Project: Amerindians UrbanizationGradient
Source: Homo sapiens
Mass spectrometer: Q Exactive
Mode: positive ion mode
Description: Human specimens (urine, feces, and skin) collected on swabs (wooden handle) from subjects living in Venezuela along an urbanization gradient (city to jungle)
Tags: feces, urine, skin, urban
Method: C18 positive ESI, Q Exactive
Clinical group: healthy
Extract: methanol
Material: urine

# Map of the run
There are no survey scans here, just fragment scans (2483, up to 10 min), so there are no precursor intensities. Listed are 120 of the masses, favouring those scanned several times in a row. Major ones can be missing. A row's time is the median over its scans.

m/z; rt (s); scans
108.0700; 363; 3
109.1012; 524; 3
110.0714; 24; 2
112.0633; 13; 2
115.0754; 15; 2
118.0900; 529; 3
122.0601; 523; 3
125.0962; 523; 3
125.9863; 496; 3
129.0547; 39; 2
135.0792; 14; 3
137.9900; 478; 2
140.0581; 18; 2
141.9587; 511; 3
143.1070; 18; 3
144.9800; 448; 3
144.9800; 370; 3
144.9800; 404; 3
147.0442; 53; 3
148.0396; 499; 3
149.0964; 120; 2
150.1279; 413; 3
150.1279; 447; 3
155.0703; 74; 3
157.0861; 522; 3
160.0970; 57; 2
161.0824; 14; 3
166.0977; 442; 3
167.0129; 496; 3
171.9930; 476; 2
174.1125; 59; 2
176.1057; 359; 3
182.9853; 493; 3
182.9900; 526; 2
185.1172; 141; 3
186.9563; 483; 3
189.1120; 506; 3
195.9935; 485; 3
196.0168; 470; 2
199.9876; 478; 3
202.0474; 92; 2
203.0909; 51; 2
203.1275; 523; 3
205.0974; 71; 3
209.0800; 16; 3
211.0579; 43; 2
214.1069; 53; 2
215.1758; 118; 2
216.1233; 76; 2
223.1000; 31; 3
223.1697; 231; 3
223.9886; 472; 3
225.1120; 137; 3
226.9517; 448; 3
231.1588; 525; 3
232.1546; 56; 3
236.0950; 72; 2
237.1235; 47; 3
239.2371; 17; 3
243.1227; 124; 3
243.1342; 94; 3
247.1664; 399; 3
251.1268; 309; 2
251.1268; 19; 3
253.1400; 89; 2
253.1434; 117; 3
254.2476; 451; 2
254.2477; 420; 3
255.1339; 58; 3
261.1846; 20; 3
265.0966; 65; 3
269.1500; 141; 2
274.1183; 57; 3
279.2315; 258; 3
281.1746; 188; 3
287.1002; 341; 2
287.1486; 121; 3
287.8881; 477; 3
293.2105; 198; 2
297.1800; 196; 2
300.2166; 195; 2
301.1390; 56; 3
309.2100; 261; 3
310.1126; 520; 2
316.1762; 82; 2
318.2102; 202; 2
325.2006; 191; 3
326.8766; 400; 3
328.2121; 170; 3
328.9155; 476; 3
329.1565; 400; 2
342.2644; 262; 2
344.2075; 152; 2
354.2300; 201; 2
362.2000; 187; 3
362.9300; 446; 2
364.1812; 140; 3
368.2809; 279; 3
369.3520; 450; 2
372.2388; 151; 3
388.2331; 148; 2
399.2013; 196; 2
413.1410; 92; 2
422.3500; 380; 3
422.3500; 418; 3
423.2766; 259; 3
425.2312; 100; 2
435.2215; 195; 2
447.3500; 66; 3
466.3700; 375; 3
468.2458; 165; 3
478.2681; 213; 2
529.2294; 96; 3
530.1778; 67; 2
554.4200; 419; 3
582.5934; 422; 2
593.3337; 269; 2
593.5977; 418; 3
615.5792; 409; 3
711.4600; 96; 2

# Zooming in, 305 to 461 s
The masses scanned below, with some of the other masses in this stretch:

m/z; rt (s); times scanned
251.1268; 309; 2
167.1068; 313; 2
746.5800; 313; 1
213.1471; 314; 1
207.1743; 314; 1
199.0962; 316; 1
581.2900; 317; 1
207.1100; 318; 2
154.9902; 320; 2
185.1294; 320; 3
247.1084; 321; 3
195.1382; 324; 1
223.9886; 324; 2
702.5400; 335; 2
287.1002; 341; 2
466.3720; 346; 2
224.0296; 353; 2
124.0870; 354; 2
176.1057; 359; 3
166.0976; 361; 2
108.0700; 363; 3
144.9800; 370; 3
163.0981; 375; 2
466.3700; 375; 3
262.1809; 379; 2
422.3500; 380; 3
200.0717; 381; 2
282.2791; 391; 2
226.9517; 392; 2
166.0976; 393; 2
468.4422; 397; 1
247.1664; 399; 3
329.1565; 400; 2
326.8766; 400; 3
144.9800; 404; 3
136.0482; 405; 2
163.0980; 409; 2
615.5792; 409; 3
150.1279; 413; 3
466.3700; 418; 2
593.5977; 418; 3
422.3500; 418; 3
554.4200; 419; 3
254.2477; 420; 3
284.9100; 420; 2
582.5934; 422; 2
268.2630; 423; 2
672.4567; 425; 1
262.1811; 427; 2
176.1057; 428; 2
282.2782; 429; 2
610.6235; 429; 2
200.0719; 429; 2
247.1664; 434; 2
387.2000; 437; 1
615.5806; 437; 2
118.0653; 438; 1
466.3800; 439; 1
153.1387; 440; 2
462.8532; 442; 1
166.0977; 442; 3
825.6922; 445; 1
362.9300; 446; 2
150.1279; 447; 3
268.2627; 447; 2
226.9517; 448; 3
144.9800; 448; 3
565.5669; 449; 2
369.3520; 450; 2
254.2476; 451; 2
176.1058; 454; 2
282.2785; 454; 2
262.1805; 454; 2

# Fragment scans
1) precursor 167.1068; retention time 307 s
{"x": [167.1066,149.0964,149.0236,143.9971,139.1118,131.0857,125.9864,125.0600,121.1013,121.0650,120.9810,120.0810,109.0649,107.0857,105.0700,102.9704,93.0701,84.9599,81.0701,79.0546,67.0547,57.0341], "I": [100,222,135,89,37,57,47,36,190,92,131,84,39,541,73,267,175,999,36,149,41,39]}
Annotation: Ion formula C10H15O2+; adduct and structure open. Some main peaks are unassigned, so the spectrum may be mixed.

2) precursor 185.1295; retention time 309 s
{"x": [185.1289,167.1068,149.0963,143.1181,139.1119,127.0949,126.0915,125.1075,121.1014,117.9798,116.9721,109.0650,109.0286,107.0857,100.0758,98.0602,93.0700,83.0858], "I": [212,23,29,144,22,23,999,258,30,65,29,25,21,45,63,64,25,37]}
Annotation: Likely formula C9H16N2O2 ([M+H]+, ion C9H17N2O2+).
Fragment ions: m/z 185.1289 C9H17N2O2+ precursor; m/z 143.1181 C7H15N2O+ (C2H2O lost); m/z 126.0915 C7H12NO+ (C2H5NO lost); m/z 125.1075 C7H13N2+ (C2H4O2 lost); m/z 107.0857 C8H11+ (CH6N2O2 lost); m/z 100.0758 C5H10NO+ (C4H7NO lost); m/z 98.0602 C5H8NO+ (C4H9NO lost)
Ranked candidates for C9H16N2O2 [M+H]+: 43% N-[3-(2-oxopyrrolidin-1-yl)propyl]acetamide, CC(=O)NCCCN1CCCC1=O; 57% something else

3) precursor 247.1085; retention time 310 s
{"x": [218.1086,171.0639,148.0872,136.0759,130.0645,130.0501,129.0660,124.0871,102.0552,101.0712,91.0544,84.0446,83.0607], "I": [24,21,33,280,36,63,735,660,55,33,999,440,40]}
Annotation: [M+H]+ of C13H14N2O3, probably Antineoplaston A10, O=C1CCC(NC(=O)Cc2ccccc2)C(=O)N1. Class: Carboxylic acids and derivatives.
Fragment ions: m/z 136.0759 C8H10NO+ (piece *NC(=O)Cc1ccccc1); m/z 130.0501 C5H8NO3+ (C8H7N lost); m/z 129.0660 C5H9N2O2+ (piece *NC1CCC(=O)NC1=O); m/z 102.0552 C4H8NO2+ (C9H7NO lost); m/z 91.0544 C7H7+ benzyl/tropylium; m/z 84.0446 C4H6NO+ (C9H9NO2 lost); m/z 83.0607 C4H7N2+ (C9H8O3 lost)
Ranked candidates: 78% Antineoplaston A10, O=C1CCC(NC(=O)Cc2ccccc2)C(=O)N1 as [M+H]+; 14% Phenylacetylglutamine, NC(=O)CCC(NC(=O)Cc1ccccc1)C(=O)O as [M+H-H2O]+; 8% something else

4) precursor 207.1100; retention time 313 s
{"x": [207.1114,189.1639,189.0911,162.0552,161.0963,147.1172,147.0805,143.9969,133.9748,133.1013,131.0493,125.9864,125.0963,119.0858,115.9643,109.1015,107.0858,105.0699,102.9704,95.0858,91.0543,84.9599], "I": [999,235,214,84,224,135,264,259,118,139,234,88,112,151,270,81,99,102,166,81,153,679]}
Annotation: Ion formula C9H16N2NaO2+; adduct and structure open. This ion alone may not settle the call. Some main peaks are unassigned, so the spectrum may be mixed.

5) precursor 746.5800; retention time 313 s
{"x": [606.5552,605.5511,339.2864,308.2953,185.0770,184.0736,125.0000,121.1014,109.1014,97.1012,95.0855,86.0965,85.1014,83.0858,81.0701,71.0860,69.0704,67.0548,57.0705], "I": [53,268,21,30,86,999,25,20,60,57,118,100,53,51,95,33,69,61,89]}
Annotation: Low-mass fragments fit 109.1014 C8H13+, 97.1012 C7H13+, 95.0855 C7H11+, 86.0965 C5H12N+, 85.1014 C6H13+, 83.0858 C6H11+, 81.0701 C6H9+, 69.0704 C5H9+, 67.0548 C5H7+, 57.0705 C4H9+. Formula: undetermined. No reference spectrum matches.

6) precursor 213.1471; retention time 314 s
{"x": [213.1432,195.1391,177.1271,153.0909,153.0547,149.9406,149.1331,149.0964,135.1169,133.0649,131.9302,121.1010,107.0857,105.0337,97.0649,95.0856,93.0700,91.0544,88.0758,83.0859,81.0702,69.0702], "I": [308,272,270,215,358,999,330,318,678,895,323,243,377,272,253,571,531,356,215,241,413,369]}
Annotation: Tentative composition C12H21O3+. This ion alone may not settle the call.
Fragment ions: m/z 195.1391 C12H19O2+ (H2O lost); m/z 177.1271 C12H17O+ (2 H2O lost); m/z 153.0909 C9H13O2+ (C3H8O lost); m/z 149.1331 C11H17+ (CH2O2 + H2O lost); m/z 149.0964 C10H13O+; m/z 135.1169 C10H15+ (C2H6O3 lost); m/z 133.0649 C9H9O+; m/z 107.0857 C8H11+ (C4H10O3 lost); m/z 105.0337 C7H5O+; m/z 97.0649 C6H9O+ (C6H12O2 lost); m/z 95.0856 C7H11+ (C5H10O3 lost); m/z 93.0700 C7H9+ (C5H12O3 lost); m/z 91.0544 C7H7+; m/z 83.0859 C6H11+ (C6H10O3 lost); m/z 81.0702 C6H9+ (C6H12O3 lost); m/z 69.0702 C5H9+ (C7H12O3 lost)

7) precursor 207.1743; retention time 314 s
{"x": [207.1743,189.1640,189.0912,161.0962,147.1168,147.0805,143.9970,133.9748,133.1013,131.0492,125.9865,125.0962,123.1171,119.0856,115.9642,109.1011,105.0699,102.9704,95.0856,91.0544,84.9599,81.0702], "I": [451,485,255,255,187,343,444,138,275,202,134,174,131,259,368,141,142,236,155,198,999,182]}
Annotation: Ion formula C14H23O+; adduct and structure open.

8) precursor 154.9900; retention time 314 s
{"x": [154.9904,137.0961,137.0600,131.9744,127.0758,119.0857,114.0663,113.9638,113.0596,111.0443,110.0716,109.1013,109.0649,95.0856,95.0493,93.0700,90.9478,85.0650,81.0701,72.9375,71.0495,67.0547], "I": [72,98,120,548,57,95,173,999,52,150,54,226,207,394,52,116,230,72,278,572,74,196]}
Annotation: Reads as iron adduct ion (FeC4H7N2O+).

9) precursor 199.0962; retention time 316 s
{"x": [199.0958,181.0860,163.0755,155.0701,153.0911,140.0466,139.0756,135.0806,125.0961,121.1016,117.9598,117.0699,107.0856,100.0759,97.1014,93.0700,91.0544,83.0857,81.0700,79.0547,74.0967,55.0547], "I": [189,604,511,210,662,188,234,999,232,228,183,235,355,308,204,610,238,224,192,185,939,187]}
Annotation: Likely formula C10H14O4 ([M+H]+, ion C10H15O4+).
Fragment ions: m/z 199.0958 C10H15O4+ precursor; m/z 181.0860 C10H13O3+ (H2O lost); m/z 163.0755 C10H11O2+ (2 H2O lost); m/z 155.0701 C8H11O3+ (C2H4O lost); m/z 153.0911 C9H13O2+ (CH2O2 lost); m/z 140.0466 C7H8O3+•; m/z 139.0756 C8H11O2+ (C2H4O2 lost); m/z 135.0806 C9H11O+ (CH2O2 + H2O lost); m/z 125.0961 C8H13O+ (C2H2O3 lost); m/z 117.0699 C9H9+; m/z 107.0856 C8H11+ (C2H4O4 lost); m/z 97.1014 C7H13+ (C3H2O4 lost); m/z 93.0700 C7H9+ (C3H6O4 lost); m/z 91.0544 C7H7+ (C3H8O4 lost); m/z 83.0857 C6H11+ (C4H4O4 lost); m/z 81.0700 C6H9+ (C4H6O4 lost); m/z 79.0547 C6H7+ (C4H8O4 lost); m/z 55.0547 C4H7+ (C6H8O4 lost)

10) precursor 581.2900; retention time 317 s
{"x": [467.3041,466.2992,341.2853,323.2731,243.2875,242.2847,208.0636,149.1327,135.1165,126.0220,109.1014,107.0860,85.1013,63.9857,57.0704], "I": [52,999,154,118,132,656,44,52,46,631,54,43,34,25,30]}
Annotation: [M+NH4]+ of C26H45NO8S2, probably taurolithocholate sulfate, CC(CCC(=O)NCCS(=O)(=O)O)C1CCC2C3CCC4CC(OS(=O)(=O)O)CCC4(C)C3CCC12C.
Fragment ions: m/z 341.2853 C24H37O+; m/z 323.2731 C24H35+; m/z 242.2847 C16H36N+; m/z 208.0636 C7H14NO4S+ (piece *C(C)CCC(=O)NCCS(=O)(=O)O); m/z 149.1327 C11H17+; m/z 135.1165 C10H15+; m/z 126.0220 C2H8NO3S+; m/z 109.1014 C8H13+; m/z 107.0860 C8H11+
Ranked candidates for C26H45NO8S2 [M+NH4]+: 74% taurolithocholate sulfate, CC(CCC(=O)NCCS(=O)(=O)O)C1CCC2C3CCC4CC(OS(=O)(=O)O)CCC4(C)C3CCC12C; 26% something else

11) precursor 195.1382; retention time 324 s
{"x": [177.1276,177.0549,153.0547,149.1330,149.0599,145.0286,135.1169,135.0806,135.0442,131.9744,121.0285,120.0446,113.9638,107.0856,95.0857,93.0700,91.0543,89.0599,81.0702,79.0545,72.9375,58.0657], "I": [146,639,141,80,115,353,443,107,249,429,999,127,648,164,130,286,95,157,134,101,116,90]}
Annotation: Ion formula C12H19O2+; adduct and structure open. Some main peaks are unassigned, so the spectrum may be mixed.

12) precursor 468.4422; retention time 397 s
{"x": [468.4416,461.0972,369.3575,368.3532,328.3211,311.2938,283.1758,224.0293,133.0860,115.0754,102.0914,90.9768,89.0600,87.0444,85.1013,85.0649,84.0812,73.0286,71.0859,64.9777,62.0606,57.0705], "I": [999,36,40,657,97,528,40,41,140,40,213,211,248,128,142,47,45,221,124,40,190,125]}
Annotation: Tentative composition C29H58NO3+. This scan alone may not settle the call.
Fragment ions: m/z 468.4416 C29H58NO3+ precursor; m/z 368.3532 C23H46NO2+ (C6H12O lost); m/z 328.3211 C20H42NO2+ (C9H16O lost); m/z 311.2938 C20H39O2+ (C9H19NO lost); m/z 115.0754 C6H11O2+; m/z 102.0914 C5H12NO+; m/z 87.0444 C4H7O2+; m/z 85.1013 C6H13+; m/z 85.0649 C5H9O+; m/z 84.0812 C5H10N+; m/z 73.0286 C3H5O2+; m/z 71.0859 C5H11+; m/z 62.0606 C2H8NO+; m/z 57.0705 C4H9+
Ranked candidates for C29H57NO3 [M+H]+: 21% CCCCCCCCCCCCCCCCCC(=O)OCCN1C(C)(C)CC(O)CC1(C)C; 79% something else

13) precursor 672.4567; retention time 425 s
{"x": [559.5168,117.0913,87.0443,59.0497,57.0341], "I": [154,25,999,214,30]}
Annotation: Low-mass fragments fit 87.0443 C4H7O2+, 59.0497 C3H7O+. Formula: undetermined. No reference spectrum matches.

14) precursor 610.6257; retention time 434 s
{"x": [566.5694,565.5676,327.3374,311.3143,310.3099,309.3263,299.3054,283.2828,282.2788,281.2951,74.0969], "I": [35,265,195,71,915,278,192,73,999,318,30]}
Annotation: Tentative composition C38H80N3O2+. This ion alone may not settle the call.
Fragment ions: m/z 565.5676 C36H73N2O2+ (C2H7N lost); m/z 327.3374 C20H43N2O+; m/z 310.3099 C20H40NO+; m/z 309.3263 C20H41N2+; m/z 299.3054 C18H39N2O+; m/z 282.2788 C18H36NO+; m/z 281.2951 C18H37N2+

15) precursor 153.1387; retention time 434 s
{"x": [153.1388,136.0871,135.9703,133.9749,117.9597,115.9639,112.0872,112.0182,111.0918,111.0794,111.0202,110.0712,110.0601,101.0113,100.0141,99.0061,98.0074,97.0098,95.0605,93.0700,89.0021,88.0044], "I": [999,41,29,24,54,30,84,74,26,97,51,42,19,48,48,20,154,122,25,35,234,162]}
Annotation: Tentative composition C9H17N2+. This ion alone may not settle the call.

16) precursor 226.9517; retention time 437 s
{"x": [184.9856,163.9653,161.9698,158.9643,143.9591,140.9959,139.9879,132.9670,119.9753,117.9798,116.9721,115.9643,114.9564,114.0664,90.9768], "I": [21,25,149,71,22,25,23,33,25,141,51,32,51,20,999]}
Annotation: Likely salt cluster ion.

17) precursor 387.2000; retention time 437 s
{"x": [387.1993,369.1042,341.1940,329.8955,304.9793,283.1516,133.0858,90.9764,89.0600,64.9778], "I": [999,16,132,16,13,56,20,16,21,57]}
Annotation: Likely formula C17H32O8 ([M+Na]+, ion C17H32NaO8+). This ion alone may not settle the call.
Fragment ions: m/z 387.1993 C17H32NaO8+ precursor; m/z 341.1940 C16H30NaO6+ (CH2O2 lost); m/z 283.1516 C13H24NaO5+ (C4H8O3 lost); m/z 89.0600 C4H9O2+

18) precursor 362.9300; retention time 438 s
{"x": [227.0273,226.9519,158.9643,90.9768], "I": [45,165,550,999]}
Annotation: Likely salt cluster ion.

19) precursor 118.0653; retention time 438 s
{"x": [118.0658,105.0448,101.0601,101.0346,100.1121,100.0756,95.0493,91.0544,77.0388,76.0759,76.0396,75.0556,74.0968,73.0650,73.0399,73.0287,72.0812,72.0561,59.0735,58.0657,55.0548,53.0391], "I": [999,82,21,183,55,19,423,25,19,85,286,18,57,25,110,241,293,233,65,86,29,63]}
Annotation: Ion formula C8H8N+; adduct and structure open. This scan alone may not settle the call.

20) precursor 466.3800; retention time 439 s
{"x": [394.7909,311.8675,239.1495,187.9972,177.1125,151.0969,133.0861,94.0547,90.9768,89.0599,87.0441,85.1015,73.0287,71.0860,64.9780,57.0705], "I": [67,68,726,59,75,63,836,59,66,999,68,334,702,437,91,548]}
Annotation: Low-mass fragments fit 89.0599 C4H9O2+, 87.0441 C4H7O2+, 85.1015 C6H13+, 73.0287 C3H5O2+, 71.0860 C5H11+, 57.0705 C4H9+. Formula: undetermined. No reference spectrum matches.

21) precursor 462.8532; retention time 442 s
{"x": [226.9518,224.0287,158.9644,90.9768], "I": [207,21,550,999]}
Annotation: Reads as salt cluster ion (C4H8O10Cl2Na6K+).

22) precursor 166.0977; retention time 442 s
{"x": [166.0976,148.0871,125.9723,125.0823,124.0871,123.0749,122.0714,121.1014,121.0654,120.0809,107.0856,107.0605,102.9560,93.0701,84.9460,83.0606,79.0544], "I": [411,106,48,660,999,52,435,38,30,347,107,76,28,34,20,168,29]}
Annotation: Likely formula C8H11N3O ([M+H]+, ion C8H12N3O+).
Fragment ions: m/z 166.0976 C8H12N3O+ precursor; m/z 148.0871 C8H10N3+ (H2O lost); m/z 124.0871 C6H10N3+ (C2H2O lost); m/z 122.0714 C6H8N3+ (C2H4O lost); m/z 107.0605 C6H7N2+ (C2H5NO lost); m/z 83.0606 C4H7N2+ (C4H5NO lost)
Ranked candidates for C8H11N3O [M+H]+: 5% N-[(2-methylpyrimidin-4-yl)methyl]acetamide, CC(=O)NCc1ccnc(C)n1; 5% CC(=O)Cc1cnc(C)nc1N (in silico); 3% Cc1ncc(CCC=O)c(N)n1 (in silico); 87% something else

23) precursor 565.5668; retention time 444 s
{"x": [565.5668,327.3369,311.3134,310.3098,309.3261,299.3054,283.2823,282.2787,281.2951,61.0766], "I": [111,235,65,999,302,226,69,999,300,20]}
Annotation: Likely N-[2-(hexadecanoylamino)ethyl]octadecanamide, CCCCCCCCCCCCCCCCCC(=O)NCCNC(=O)CCCCCCCCCCCCCCC or a close isomer (C36H72N2O2, [M+H]+).
Fragment ions: m/z 565.5668 C36H73N2O2+ precursor; m/z 327.3369 C20H43N2O+; m/z 310.3098 C20H40NO+; m/z 309.3261 C20H41N2+; m/z 299.3054 C18H39N2O+; m/z 282.2787 C18H36NO+; m/z 281.2951 C18H37N2+

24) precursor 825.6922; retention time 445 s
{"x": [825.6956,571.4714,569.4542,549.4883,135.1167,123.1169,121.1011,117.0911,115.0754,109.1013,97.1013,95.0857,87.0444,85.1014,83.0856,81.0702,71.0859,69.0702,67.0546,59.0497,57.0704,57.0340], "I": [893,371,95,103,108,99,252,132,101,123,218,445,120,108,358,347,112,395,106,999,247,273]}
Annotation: Tentative composition C51H94NaO6+.
Fragment ions: m/z 825.6956 C51H94NaO6+ precursor; m/z 569.4542 C35H62NaO4+; m/z 135.1167 C10H15+; m/z 123.1169 C9H15+; m/z 117.0911 C6H13O2+; m/z 115.0754 C6H11O2+; m/z 109.1013 C8H13+; m/z 97.1013 C7H13+; m/z 95.0857 C7H11+; m/z 87.0444 C4H7O2+; m/z 85.1014 C6H13+; m/z 83.0856 C6H11+; m/z 81.0702 C6H9+; m/z 71.0859 C5H11+; m/z 69.0702 C5H9+; m/z 67.0546 C5H7+; m/z 59.0497 C3H7O+; m/z 57.0704 C4H9+; m/z 57.0340 C3H5O+

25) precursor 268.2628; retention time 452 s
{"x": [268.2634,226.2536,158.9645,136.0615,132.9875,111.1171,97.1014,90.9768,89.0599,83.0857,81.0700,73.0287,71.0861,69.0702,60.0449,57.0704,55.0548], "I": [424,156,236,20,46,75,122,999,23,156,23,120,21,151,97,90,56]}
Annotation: Tentative composition C17H34NO+. This scan alone may not settle the call. Some main peaks are unassigned, so the spectrum may be mixed.

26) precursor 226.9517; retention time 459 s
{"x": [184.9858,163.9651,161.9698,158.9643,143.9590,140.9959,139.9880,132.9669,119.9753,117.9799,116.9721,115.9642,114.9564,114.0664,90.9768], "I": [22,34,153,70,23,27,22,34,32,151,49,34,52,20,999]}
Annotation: Likely salt cluster ion.

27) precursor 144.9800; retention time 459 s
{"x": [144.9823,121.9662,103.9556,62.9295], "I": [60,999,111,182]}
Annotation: Likely inorganic or metal-containing ion. This scan alone may not settle the call.

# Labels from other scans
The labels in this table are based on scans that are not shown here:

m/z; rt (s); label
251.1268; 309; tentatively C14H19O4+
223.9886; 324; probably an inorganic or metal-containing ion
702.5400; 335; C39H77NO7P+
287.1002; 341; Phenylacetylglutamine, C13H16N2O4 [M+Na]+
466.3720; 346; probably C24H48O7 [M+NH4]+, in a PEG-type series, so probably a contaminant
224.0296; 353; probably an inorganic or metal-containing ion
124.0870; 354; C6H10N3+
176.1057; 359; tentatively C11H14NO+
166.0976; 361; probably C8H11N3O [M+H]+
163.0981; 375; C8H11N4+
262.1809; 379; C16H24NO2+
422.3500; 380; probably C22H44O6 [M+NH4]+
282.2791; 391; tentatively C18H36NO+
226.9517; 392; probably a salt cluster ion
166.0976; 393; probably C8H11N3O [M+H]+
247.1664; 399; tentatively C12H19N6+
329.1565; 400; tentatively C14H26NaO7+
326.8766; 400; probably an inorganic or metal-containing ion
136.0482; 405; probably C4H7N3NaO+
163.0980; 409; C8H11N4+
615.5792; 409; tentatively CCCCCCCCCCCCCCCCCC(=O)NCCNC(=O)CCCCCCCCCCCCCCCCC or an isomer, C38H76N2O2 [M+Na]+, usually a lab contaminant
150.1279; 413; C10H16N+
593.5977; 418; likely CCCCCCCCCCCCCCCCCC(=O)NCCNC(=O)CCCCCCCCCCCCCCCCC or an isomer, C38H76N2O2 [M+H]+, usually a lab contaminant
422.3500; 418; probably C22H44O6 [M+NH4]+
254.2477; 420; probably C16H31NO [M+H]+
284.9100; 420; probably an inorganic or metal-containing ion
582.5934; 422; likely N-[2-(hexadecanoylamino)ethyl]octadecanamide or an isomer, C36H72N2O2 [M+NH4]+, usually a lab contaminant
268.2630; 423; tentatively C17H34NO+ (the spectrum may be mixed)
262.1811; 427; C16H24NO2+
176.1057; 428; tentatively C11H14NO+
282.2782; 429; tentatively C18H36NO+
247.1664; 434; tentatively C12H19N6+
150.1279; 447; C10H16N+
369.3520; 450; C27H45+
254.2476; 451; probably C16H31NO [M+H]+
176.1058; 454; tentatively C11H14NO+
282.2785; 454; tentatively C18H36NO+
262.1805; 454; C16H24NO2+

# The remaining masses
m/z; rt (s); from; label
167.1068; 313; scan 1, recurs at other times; probably C10H15O2+ (the spectrum may be mixed) (perhaps background, or a peak's tail)
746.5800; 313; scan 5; no label
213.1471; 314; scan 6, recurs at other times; tentatively C12H21O3+ (perhaps background, or a peak's tail)
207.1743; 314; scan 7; probably C14H23O+
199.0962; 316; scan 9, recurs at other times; probably C10H14O4 [M+H]+ (perhaps background, or a peak's tail)
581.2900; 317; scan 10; likely taurolithocholate sulfate, C26H45NO8S2 [M+NH4]+
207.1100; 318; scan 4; probably C9H16N2NaO2+ (the spectrum may be mixed)
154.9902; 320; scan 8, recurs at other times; probably an iron adduct ion (perhaps background, or a peak's tail)
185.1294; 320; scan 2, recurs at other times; probably C9H16N2O2 [M+H]+ (perhaps background, or a peak's tail)
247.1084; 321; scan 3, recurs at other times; likely Antineoplaston A10, C13H14N2O3 [M+H]+ (perhaps background, or a peak's tail)
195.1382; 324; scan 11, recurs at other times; probably C12H19O2+ (the spectrum may be mixed) (perhaps background, or a peak's tail)
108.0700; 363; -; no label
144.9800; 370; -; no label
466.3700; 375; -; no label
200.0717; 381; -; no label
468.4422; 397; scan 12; tentatively C29H58NO3+
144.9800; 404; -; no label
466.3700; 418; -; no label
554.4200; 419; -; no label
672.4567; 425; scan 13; no label
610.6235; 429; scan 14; tentatively C38H80N3O2+
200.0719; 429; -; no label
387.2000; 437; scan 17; probably C17H32O8 [M+Na]+
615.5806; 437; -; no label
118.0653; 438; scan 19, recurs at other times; probably C8H8N+ (perhaps background, or a peak's tail)
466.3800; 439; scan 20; no label
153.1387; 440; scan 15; tentatively C9H17N2+
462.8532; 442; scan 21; probably a salt cluster ion
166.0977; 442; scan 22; probably C8H11N3O [M+H]+
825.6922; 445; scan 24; tentatively C51H94NaO6+
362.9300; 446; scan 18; probably a salt cluster ion
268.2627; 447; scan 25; tentatively C17H34NO+ (the spectrum may be mixed)
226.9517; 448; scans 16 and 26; probably a salt cluster ion
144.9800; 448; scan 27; probably an inorganic or metal-containing ion
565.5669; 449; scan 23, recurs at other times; likely N-[2-(hexadecanoylamino)ethyl]octadecanamide or an isomer, C36H72N2O2 [M+H]+, usually a lab contaminant (perhaps background, or a peak's tail)